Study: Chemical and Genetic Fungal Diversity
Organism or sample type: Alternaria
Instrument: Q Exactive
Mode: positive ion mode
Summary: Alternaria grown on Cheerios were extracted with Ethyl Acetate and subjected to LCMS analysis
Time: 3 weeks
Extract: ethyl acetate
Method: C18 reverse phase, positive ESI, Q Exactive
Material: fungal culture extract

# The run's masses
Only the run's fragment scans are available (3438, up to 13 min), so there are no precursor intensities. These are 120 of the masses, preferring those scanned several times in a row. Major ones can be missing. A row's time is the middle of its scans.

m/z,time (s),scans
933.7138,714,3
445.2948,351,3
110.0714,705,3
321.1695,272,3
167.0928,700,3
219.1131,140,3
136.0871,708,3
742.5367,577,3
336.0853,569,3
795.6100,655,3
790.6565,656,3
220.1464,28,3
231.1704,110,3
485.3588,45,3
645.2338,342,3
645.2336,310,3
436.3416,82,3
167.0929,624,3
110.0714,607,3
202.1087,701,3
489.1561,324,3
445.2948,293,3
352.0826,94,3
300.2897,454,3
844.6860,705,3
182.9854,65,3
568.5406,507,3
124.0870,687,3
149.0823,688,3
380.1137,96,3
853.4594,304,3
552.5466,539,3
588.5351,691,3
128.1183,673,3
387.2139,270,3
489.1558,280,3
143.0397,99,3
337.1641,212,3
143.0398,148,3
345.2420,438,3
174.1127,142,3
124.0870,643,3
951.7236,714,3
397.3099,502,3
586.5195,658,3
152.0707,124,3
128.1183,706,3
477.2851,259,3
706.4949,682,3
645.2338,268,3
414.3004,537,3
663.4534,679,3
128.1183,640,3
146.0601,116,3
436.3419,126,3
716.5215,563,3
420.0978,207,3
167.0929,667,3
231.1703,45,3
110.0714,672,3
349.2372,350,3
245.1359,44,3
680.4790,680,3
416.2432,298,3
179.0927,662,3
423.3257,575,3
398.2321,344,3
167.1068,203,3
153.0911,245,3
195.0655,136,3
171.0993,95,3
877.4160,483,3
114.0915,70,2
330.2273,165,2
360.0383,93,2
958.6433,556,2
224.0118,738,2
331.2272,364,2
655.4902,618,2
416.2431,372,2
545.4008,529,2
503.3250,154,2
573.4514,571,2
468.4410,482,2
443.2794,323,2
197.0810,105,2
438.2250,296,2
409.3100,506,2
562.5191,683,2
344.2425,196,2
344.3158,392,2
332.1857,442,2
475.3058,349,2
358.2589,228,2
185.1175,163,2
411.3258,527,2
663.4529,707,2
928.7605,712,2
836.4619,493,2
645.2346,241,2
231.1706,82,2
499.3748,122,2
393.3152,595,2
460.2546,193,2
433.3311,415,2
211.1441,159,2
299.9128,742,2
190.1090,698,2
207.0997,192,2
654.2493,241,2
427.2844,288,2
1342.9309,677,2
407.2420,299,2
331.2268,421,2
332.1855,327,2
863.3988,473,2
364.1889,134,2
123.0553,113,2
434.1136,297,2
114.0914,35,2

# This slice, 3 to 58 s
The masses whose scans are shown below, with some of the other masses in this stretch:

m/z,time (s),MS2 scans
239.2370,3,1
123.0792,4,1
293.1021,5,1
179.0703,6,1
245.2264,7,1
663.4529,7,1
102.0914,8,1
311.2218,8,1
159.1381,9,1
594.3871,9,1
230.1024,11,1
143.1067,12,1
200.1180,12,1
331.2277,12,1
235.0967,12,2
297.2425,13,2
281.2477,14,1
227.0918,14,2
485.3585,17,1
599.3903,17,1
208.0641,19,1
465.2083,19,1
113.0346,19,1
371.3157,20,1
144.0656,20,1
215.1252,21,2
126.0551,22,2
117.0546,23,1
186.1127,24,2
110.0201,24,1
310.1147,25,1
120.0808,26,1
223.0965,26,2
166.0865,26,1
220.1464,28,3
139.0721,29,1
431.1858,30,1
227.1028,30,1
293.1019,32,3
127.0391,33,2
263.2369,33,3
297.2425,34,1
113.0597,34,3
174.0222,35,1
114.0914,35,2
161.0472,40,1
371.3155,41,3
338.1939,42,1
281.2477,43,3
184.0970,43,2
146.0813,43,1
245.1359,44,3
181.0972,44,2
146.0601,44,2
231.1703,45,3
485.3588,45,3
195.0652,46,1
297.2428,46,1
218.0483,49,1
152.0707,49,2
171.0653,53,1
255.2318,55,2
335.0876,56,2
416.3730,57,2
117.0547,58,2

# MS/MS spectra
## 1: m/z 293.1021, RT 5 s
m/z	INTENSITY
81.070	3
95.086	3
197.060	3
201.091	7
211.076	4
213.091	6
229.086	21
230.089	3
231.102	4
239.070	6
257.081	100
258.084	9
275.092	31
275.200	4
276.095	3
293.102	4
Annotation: [M+H]+ of C15H16O6. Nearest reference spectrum Altenuene, COc1cc(O)c2c(c1)C1=CC(O)C(O)CC1(C)OC2=O; the fit is partial, so an isomer is as likely.
Peak formulas, by exact mass:
  197.060: C13H9O2+
  201.091: C13H13O2+ (C2H4O4 lost)
  211.076: C14H11O2+
  213.091: C14H13O2+ (CH4O4 lost)
  229.086: C14H13O3+ (CH2O2 + H2O lost)
  231.102: C14H15O3+ (CH2O3 lost)
  239.070: C15H11O3+ (3 H2O lost)
  257.081: C15H13O4+ (2 H2O lost)
  275.092: C15H15O5+ (H2O lost)
  293.102: precursor

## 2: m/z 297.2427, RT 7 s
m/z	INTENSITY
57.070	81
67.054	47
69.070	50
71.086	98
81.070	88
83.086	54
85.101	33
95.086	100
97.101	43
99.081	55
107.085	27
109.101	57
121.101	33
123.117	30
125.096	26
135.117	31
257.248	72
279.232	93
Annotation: The ion is C18H33O3+. May be an in-source fragment. (p = 1.00).
Peak formulas, by exact mass:
  57.070: C4H9+
  67.054: C5H7+
  69.070: C5H9+
  71.086: C5H11+
  81.070: C6H9+
  83.086: C6H11+
  85.101: C6H13+
  95.086: C7H11+
  97.101: C7H13+
  99.081: C6H11O+
  107.085: C8H11+
  109.101: C8H13+
  123.117: C9H15+
  125.096: C8H13O+
  135.117: C10H15+
  279.232: C18H31O2+ (H2O lost)

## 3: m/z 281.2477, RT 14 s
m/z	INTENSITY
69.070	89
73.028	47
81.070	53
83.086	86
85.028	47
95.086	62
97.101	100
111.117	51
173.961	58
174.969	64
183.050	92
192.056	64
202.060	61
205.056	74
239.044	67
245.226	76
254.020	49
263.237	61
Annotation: The ion is C18H33O2+. (p = 1.00).
Peak formulas, by exact mass:
  69.070: C5H9+
  73.028: C3H5O2+
  81.070: C6H9+
  83.086: C6H11+
  85.028: C4H5O2+
  95.086: C7H11+
  97.101: C7H13+
  111.117: C8H15+
  245.226: C18H29+ (2 H2O lost)
  263.237: C18H31O+ (H2O lost)

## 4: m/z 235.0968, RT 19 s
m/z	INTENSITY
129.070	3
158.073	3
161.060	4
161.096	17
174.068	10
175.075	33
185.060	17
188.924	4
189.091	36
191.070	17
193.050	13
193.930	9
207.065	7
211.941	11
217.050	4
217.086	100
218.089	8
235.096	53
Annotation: C13H15O4+; most likely C13H14O4 as [M+H]+. No structure assigned. (p = 0.83).
Peak formulas, by exact mass:
  161.096: C11H13O+ (C2H2O3 lost)
  174.068: C11H10O2+•
  175.075: C11H11O2+ (C2H4O2 lost)
  185.060: C12H9O2+
  189.091: C12H13O2+ (CH2O2 lost)
  191.070: C11H11O3+ (C2H4O lost)
  193.050: C10H9O4+ (C3H6 lost)
  207.065: C11H11O4+ (C2H4 lost)
  217.086: C13H13O3+ (H2O lost)
  235.096: precursor

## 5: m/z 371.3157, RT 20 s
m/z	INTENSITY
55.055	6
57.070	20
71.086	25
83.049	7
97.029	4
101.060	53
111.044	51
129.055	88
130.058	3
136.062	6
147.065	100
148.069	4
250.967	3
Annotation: Putatively Di(2-ethylhexyl) adipate (C22H42O4, [M+H]+): CCCCC(CC)COC(=O)CCCCC(=O)OCC(CC)CCCC. Class: Lipids and lipid-like molecules > Fatty Acyls.
Peak formulas, by exact mass:
  55.055: C4H7+
  57.070: C4H9+
  71.086: C5H11+
  83.049: C5H7O+
  101.060: C5H9O2+
  111.044: C6H7O2+
  129.055: C6H9O3+
  147.065: C6H11O4+

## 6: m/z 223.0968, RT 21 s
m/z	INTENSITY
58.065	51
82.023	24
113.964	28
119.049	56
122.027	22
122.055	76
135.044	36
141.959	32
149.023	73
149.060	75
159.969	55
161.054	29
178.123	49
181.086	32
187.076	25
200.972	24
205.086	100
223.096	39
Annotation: C12H15O4+; most likely C12H14O4 as [M+H]+. No structure assigned. (p = 0.99).
Peak formulas, by exact mass:
  119.049: C8H7O+
  135.044: C8H7O2+ (C4H8O2 lost)
  149.023: C8H5O3+ (C4H10O lost)
  149.060: C9H9O2+ (C3H6O2 lost)
  181.086: C10H13O3+ (C2H2O lost)
  187.076: C12H11O2+ (2 H2O lost)
  205.086: C12H13O3+ (H2O lost)
  223.096: precursor

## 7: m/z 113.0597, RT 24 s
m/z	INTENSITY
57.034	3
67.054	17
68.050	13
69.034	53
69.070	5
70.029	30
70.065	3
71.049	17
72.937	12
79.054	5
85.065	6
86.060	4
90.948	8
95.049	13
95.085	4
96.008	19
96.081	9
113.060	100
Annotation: The ion is C6H9O2+. (p = 1.00).
Chance of each structure for C6H10O3 [M+H-H2O]+:
  (Hydroxyethyl)methacrylate, C=C(C)C(=O)OCCO 0.14
  none of these 0.86
Peak formulas, by exact mass:
  57.034: C3H5O+ (C3H4O lost)
  67.054: C5H7+ (CH2O2 lost)
  69.034: C4H5O+ (C2H4O lost)
  69.070: C5H9+ (CO2 lost)
  71.049: C4H7O+ (C2H2O lost)
  85.065: C5H9O+ (CO lost)
  95.049: C6H7O+ (H2O lost)
  113.060: precursor

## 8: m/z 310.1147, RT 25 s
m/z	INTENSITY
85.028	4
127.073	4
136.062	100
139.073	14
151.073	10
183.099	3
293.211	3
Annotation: C12H16N5O5+; most likely C12H15N5O5 as [M+H]+. No structure assigned. (p = 0.97). Likely class: Purine nucleosides.
Chance of each structure for C12H15N5O5 [M+H]+:
  CC(=O)OC1C(O)C(CO)OC1n1cnc2c(N)ncnc21 0.09
  CC(=O)OC1C(CO)OC(n2cnc3c(N)ncnc32)C1O 0.08
  none of these 0.83
Peak formulas, by exact mass:
  136.062: C5H6N5+

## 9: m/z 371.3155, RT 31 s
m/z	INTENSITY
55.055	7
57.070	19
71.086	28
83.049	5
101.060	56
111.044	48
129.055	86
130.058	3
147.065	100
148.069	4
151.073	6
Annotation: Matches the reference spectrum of Di(2-ethylhexyl) adipate. Formula C22H42O4, ion [M+H]+, structure CCCCC(CC)COC(=O)CCCCC(=O)OCC(CC)CCCC. Compound class: Fatty Acyls.
Peak formulas, by exact mass:
  55.055: C4H7+
  57.070: C4H9+
  71.086: C5H11+
  83.049: C5H7O+
  101.060: C5H9O2+
  111.044: C6H7O2+
  129.055: C6H9O3+
  147.065: C6H11O4+

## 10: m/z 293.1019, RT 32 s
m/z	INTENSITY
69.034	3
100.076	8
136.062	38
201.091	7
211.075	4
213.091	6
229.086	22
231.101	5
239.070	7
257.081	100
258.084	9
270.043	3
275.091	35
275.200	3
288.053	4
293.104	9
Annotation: [M+H]+ of C15H16O6: Altenuene, COc1cc(O)c2c(c1)C1=CC(O)C(O)CC1(C)OC2=O. (p = 0.90).
Chance of each structure for C15H16O6 [M+H]+:
  Altenuene, COc1cc(O)c2c(c1)C1=CC(O)C(O)CC1(C)OC2=O 0.90
  none of these 0.10
Peak formulas, by exact mass:
  201.091: C13H13O2+ (C2H4O4 lost)
  213.091: C14H13O2+ (CH4O4 lost)
  229.086: C14H13O3+ (CH2O2 + H2O lost)
  231.101: C14H15O3+ (CH2O3 lost)
  239.070: C15H11O3+ (3 H2O lost)
  257.081: C15H13O4+ (2 H2O lost)
  275.091: C15H15O5+ (H2O lost)
  293.104: precursor

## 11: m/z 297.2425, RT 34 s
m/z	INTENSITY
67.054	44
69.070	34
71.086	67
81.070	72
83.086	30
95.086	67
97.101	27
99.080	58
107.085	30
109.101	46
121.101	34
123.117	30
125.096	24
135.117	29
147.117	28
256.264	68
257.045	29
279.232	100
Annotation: The ion is C18H33O3+. (p = 1.00).
Peak formulas, by exact mass:
  67.054: C5H7+
  69.070: C5H9+
  71.086: C5H11+
  81.070: C6H9+
  83.086: C6H11+
  95.086: C7H11+
  97.101: C7H13+
  99.080: C6H11O+
  107.085: C8H11+
  109.101: C8H13+
  123.117: C9H15+
  125.096: C8H13O+
  135.117: C10H15+
  147.117: C11H15+
  279.232: C18H31O2+ (H2O lost)

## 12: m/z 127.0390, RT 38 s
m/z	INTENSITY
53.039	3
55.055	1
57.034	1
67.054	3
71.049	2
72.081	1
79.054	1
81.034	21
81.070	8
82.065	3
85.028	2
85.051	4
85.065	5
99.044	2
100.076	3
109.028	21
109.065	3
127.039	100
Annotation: The ion is C6H7O3+. (p = 1.00).
Peak formulas, by exact mass:
  53.039: C4H5+ (C2H2O3 lost)
  55.055: C4H7+ (C2O3 lost)
  57.034: C3H5O+ (C3H2O2 lost)
  71.049: C4H7O+ (C2O2 lost)
  81.034: C5H5O+ (CH2O2 lost)
  85.028: C4H5O2+ (C2H2O lost)
  99.044: C5H7O2+ (CO lost)
  109.028: C6H5O2+ (H2O lost)
  127.039: precursor

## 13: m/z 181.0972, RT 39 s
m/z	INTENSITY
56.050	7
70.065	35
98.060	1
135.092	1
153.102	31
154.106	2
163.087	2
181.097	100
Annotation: The ion is C9H13N2O2+. (p = 1.00).
Peak formulas, by exact mass:
  56.050: C3H6N+
  70.065: C4H8N+
  153.102: C8H13N2O+ (CO lost)
  163.087: C9H11N2O+ (H2O lost)
  181.097: precursor

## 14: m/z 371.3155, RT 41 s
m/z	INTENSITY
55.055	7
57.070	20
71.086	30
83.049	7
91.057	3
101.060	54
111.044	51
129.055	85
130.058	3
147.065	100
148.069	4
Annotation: C22H42O4, seen as [M+H]+. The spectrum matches Di(2-ethylhexyl) adipate, CCCCC(CC)COC(=O)CCCCC(=O)OCC(CC)CCCC (MSI level 2).
Peak formulas, by exact mass:
  55.055: C4H7+
  57.070: C4H9+
  71.086: C5H11+
  83.049: C5H7O+
  101.060: C5H9O2+
  111.044: C6H7O2+
  129.055: C6H9O3+
  147.065: C6H11O4+

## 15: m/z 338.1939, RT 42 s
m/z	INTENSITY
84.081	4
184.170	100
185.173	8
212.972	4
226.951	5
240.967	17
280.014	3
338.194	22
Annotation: Ion formula probably C16H29NNaO5+. Another ion of the same compound would help confirm this. (p = 0.71).
Peak formulas, by exact mass:
  184.170: C11H22NO+
  338.194: precursor

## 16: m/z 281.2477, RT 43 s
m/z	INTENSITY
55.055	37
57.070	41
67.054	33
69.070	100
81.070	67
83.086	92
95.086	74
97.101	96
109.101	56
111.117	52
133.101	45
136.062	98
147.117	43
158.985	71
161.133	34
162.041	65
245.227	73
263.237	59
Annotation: The ion is C18H33O2+. (p = 1.00). Likely class: Fatty Acyls.
Peak formulas, by exact mass:
  55.055: C4H7+
  57.070: C4H9+
  67.054: C5H7+
  69.070: C5H9+
  81.070: C6H9+
  83.086: C6H11+
  95.086: C7H11+
  97.101: C7H13+
  109.101: C8H13+
  111.117: C8H15+
  133.101: C10H13+
  147.117: C11H15+
  245.227: C18H29+ (2 H2O lost)
  263.237: C18H31O+ (H2O lost)

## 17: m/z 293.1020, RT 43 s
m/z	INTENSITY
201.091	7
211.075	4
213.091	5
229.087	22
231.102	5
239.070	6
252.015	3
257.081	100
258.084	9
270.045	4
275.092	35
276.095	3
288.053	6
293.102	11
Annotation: Formula C15H16O6, ion [M+H]+. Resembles Altenuene (COc1cc(O)c2c(c1)C1=CC(O)C(O)CC1(C)OC2=O) but not peak for peak; possibly an isomer.
Peak formulas, by exact mass:
  213.091: C14H13O2+ (CH4O4 lost)
  229.087: C14H13O3+ (CH2O2 + H2O lost)
  231.102: C14H15O3+ (CH2O3 lost)
  239.070: C15H11O3+ (3 H2O lost)
  257.081: C15H13O4+ (2 H2O lost)
  275.092: C15H15O5+ (H2O lost)
  293.102: precursor

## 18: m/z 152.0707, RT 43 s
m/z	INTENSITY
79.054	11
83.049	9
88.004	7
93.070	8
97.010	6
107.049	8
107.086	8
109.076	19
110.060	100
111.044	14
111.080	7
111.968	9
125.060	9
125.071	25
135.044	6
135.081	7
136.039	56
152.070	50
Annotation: The ion is C8H10NO2+. (p = 1.00).
Chance of each structure for C8H9NO2 [M+H]+:
  Acetaminophen, CC(=O)Nc1ccc(O)cc1 0.19
  1-(4-amino-2-hydroxyphenyl)ethanone, CC(=O)c1ccc(N)cc1O 0.05
  3-Acetamidophenol, CC(=O)Nc1cccc(O)c1 0.04
  none of these 0.72
Peak formulas, by exact mass:
  79.054: C6H7+ (C2H3NO2 lost)
  83.049: C5H7O+ (C3H3NO lost)
  93.070: C7H9+ (CHNO2 lost)
  107.049: C7H7O+ (CH3NO lost)
  110.060: C6H8NO+ (C2H2O lost)
  111.044: C6H7O2+ (C2H3N lost)
  125.060: C7H9O2+ (HCN lost)
  135.044: C8H7O2+ (NH3 lost)
  136.039: C7H6NO2+ (CH4 lost)
  152.070: precursor

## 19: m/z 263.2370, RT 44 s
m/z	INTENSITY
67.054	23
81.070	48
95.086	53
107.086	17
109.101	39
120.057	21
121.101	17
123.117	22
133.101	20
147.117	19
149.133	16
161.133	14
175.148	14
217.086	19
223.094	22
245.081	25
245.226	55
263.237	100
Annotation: The ion is C18H31O+. (p = 1.00). Likely class: Fatty Acyls.
Peak formulas, by exact mass:
  67.054: C5H7+
  81.070: C6H9+
  95.086: C7H11+
  107.086: C8H11+
  109.101: C8H13+
  123.117: C9H15+
  133.101: C10H13+
  147.117: C11H15+
  149.133: C11H17+
  161.133: C12H17+
  175.148: C13H19+ (C5H12O lost)
  245.226: C18H29+ (H2O lost)
  263.237: precursor

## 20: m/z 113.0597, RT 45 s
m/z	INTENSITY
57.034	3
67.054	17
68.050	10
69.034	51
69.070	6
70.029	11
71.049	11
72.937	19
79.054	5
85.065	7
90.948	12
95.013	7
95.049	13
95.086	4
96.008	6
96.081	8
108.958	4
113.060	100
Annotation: The ion is C6H9O2+. May be an in-source fragment. (p = 1.00).
Peak formulas, by exact mass:
  57.034: C3H5O+ (C3H4O lost)
  67.054: C5H7+ (CH2O2 lost)
  69.034: C4H5O+ (C2H4O lost)
  69.070: C5H9+ (CO2 lost)
  71.049: C4H7O+ (C2H2O lost)
  85.065: C5H9O+ (CO lost)
  95.049: C6H7O+ (H2O lost)
  113.060: precursor

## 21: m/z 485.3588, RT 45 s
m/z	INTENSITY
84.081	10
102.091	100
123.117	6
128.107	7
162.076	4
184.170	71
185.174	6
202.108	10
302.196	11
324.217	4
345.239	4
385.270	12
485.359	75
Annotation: C26H49N2O6+; most likely C26H48N2O6 as [M+H]+. No structure assigned. (p = 0.98). Likely class: Piperidines.
Chance of each structure for C26H48N2O6 [M+H]+:
  CC1(C)CC(OC(=O)CCC(=O)OC2CC(C)(C)N(CCO)C(C)(C)C2)CC(C)(C)N1CCO 0.49
  CCON1C(C)(C)CC(OC(=O)CCC(=O)OC2CC(C)(C)N(OCC)C(C)(C)C2)CC1(C)C 0.05
  none of these 0.46
Peak formulas, by exact mass:
  84.081: C5H10N+
  102.091: C5H12NO+
  123.117: C9H15+
  128.107: C7H14NO+
  184.170: C11H22NO+
  202.108: C9H16NO4+
  302.196: C15H28NO5+
  385.270: C20H37N2O5+
  485.359: precursor

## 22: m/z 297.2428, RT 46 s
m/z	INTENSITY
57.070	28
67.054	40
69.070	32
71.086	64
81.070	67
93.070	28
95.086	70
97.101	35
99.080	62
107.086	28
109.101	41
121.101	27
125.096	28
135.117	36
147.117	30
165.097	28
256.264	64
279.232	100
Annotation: The ion is C18H33O3+. (p = 1.00).
Peak formulas, by exact mass:
  57.070: C4H9+
  67.054: C5H7+
  69.070: C5H9+
  71.086: C5H11+
  81.070: C6H9+
  93.070: C7H9+
  95.086: C7H11+
  97.101: C7H13+
  99.080: C6H11O+
  107.086: C8H11+
  109.101: C8H13+
  125.096: C8H13O+
  135.117: C10H15+
  147.117: C11H15+
  279.232: C18H31O2+ (H2O lost)

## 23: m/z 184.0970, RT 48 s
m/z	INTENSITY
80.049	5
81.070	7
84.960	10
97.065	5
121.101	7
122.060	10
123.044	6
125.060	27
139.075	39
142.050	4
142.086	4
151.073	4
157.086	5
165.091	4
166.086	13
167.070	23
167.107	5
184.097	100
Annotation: The ion is C9H14NO3+. (p = 1.00).
Peak formulas, by exact mass:
  80.049: C5H6N+
  81.070: C6H9+
  97.065: C6H9O+ (C3H5NO2 lost)
  122.060: C7H8NO+ (C2H6O2 lost)
  123.044: C7H7O2+ (C2H7NO lost)
  125.060: C7H9O2+ (C2H5NO lost)
  139.075: C8H11O2+ (CH3NO lost)
  142.050: C6H8NO3+ (C3H6 lost)
  142.086: C7H12NO2+ (C2H2O lost)
  157.086: C8H13O3+ (HCN lost)
  166.086: C9H12NO2+ (H2O lost)
  167.070: C9H11O3+ (NH3 lost)
  184.097: precursor

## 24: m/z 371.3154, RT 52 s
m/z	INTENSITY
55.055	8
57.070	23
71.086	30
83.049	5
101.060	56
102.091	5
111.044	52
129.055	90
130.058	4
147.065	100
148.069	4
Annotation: [M+H]+ of Di(2-ethylhexyl) adipate (C22H42O4); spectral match. CCCCC(CC)COC(=O)CCCCC(=O)OCC(CC)CCCC.
Peak formulas, by exact mass:
  55.055: C4H7+
  57.070: C4H9+
  71.086: C5H11+
  83.049: C5H7O+
  101.060: C5H9O2+
  111.044: C6H7O2+
  129.055: C6H9O3+
  147.065: C6H11O4+

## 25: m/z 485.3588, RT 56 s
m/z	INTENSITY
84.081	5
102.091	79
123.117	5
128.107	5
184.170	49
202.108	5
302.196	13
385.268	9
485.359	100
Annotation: C26H49N2O6+; most likely C26H48N2O6 as [M+H]+. No structure assigned. (p = 0.99).
Chance of each structure for C26H48N2O6 [M+H]+:
  CC1(C)CC(OC(=O)CCC(=O)OC2CC(C)(C)N(CCO)C(C)(C)C2)CC(C)(C)N1CCO 0.49
  CCON1C(C)(C)CC(OC(=O)CCC(=O)OC2CC(C)(C)N(OCC)C(C)(C)C2)CC1(C)C 0.05
  none of these 0.46
Peak formulas, by exact mass:
  84.081: C5H10N+
  102.091: C5H12NO+
  123.117: C9H15+
  128.107: C7H14NO+
  184.170: C11H22NO+
  202.108: C9H16NO4+
  302.196: C15H28NO5+
  485.359: precursor

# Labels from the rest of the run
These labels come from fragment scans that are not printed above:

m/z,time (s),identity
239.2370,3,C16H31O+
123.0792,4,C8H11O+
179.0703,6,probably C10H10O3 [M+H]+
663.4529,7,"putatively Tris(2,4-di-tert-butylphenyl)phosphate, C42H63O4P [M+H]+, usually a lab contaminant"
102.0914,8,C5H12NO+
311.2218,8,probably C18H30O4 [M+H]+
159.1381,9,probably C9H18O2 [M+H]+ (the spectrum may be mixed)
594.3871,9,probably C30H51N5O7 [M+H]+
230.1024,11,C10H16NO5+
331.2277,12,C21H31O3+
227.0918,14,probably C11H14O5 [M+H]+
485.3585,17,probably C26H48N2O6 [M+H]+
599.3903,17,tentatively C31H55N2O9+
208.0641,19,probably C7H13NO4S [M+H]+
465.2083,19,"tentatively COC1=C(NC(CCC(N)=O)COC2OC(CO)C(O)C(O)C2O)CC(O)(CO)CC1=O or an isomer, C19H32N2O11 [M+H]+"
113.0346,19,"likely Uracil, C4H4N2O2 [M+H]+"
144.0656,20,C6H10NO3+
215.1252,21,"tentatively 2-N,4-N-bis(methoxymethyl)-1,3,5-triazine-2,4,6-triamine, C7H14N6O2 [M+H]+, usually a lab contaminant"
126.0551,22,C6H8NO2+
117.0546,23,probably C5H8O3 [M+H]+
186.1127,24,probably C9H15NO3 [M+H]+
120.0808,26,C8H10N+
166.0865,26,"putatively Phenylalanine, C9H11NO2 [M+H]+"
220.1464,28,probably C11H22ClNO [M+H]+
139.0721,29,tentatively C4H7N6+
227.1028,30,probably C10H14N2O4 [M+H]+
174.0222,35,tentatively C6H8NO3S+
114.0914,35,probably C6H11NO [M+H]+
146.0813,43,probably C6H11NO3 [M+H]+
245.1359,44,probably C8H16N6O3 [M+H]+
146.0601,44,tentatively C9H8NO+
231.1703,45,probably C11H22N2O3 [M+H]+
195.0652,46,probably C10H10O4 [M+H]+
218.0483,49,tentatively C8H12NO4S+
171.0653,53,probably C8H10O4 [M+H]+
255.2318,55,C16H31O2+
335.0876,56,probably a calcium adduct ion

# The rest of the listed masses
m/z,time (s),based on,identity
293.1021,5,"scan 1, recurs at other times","tentatively Altenuene or an isomer, C15H16O6 [M+H]+ (perhaps background, or a peak's tail)"
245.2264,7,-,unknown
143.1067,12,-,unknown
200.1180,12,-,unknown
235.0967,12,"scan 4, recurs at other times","probably C13H14O4 [M+H]+ (perhaps background, or a peak's tail)"
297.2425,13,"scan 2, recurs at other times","C18H33O3+ (perhaps background, or a peak's tail)"
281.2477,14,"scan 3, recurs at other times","C18H33O2+ (perhaps background, or a peak's tail)"
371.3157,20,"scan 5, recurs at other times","putatively Di(2-ethylhexyl) adipate, C22H42O4 [M+H]+, usually a lab contaminant (perhaps background, or a peak's tail)"
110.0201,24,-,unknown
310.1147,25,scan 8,probably C12H15N5O5 [M+H]+
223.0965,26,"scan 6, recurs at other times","probably C12H14O4 [M+H]+ (perhaps background, or a peak's tail)"
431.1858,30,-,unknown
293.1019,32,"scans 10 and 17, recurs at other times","Altenuene, C15H16O6 [M+H]+ (perhaps background, or a peak's tail)"
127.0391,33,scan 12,C6H7O3+
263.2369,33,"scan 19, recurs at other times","C18H31O+ (perhaps background, or a peak's tail)"
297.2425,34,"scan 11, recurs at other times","C18H33O3+ (perhaps background, or a peak's tail)"
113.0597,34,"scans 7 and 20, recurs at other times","C6H9O2+ (perhaps background, or a peak's tail)"
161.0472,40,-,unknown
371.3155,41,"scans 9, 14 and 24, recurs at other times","putatively Di(2-ethylhexyl) adipate, C22H42O4 [M+H]+, usually a lab contaminant (perhaps background, or a peak's tail)"
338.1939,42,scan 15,tentatively C16H29NNaO5+
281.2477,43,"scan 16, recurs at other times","C18H33O2+ (perhaps background, or a peak's tail)"
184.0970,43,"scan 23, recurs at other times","C9H14NO3+ (perhaps background, or a peak's tail)"
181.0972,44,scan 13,C9H13N2O2+
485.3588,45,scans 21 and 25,probably C26H48N2O6 [M+H]+
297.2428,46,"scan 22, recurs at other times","C18H33O3+ (perhaps background, or a peak's tail)"
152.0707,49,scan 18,C8H10NO2+
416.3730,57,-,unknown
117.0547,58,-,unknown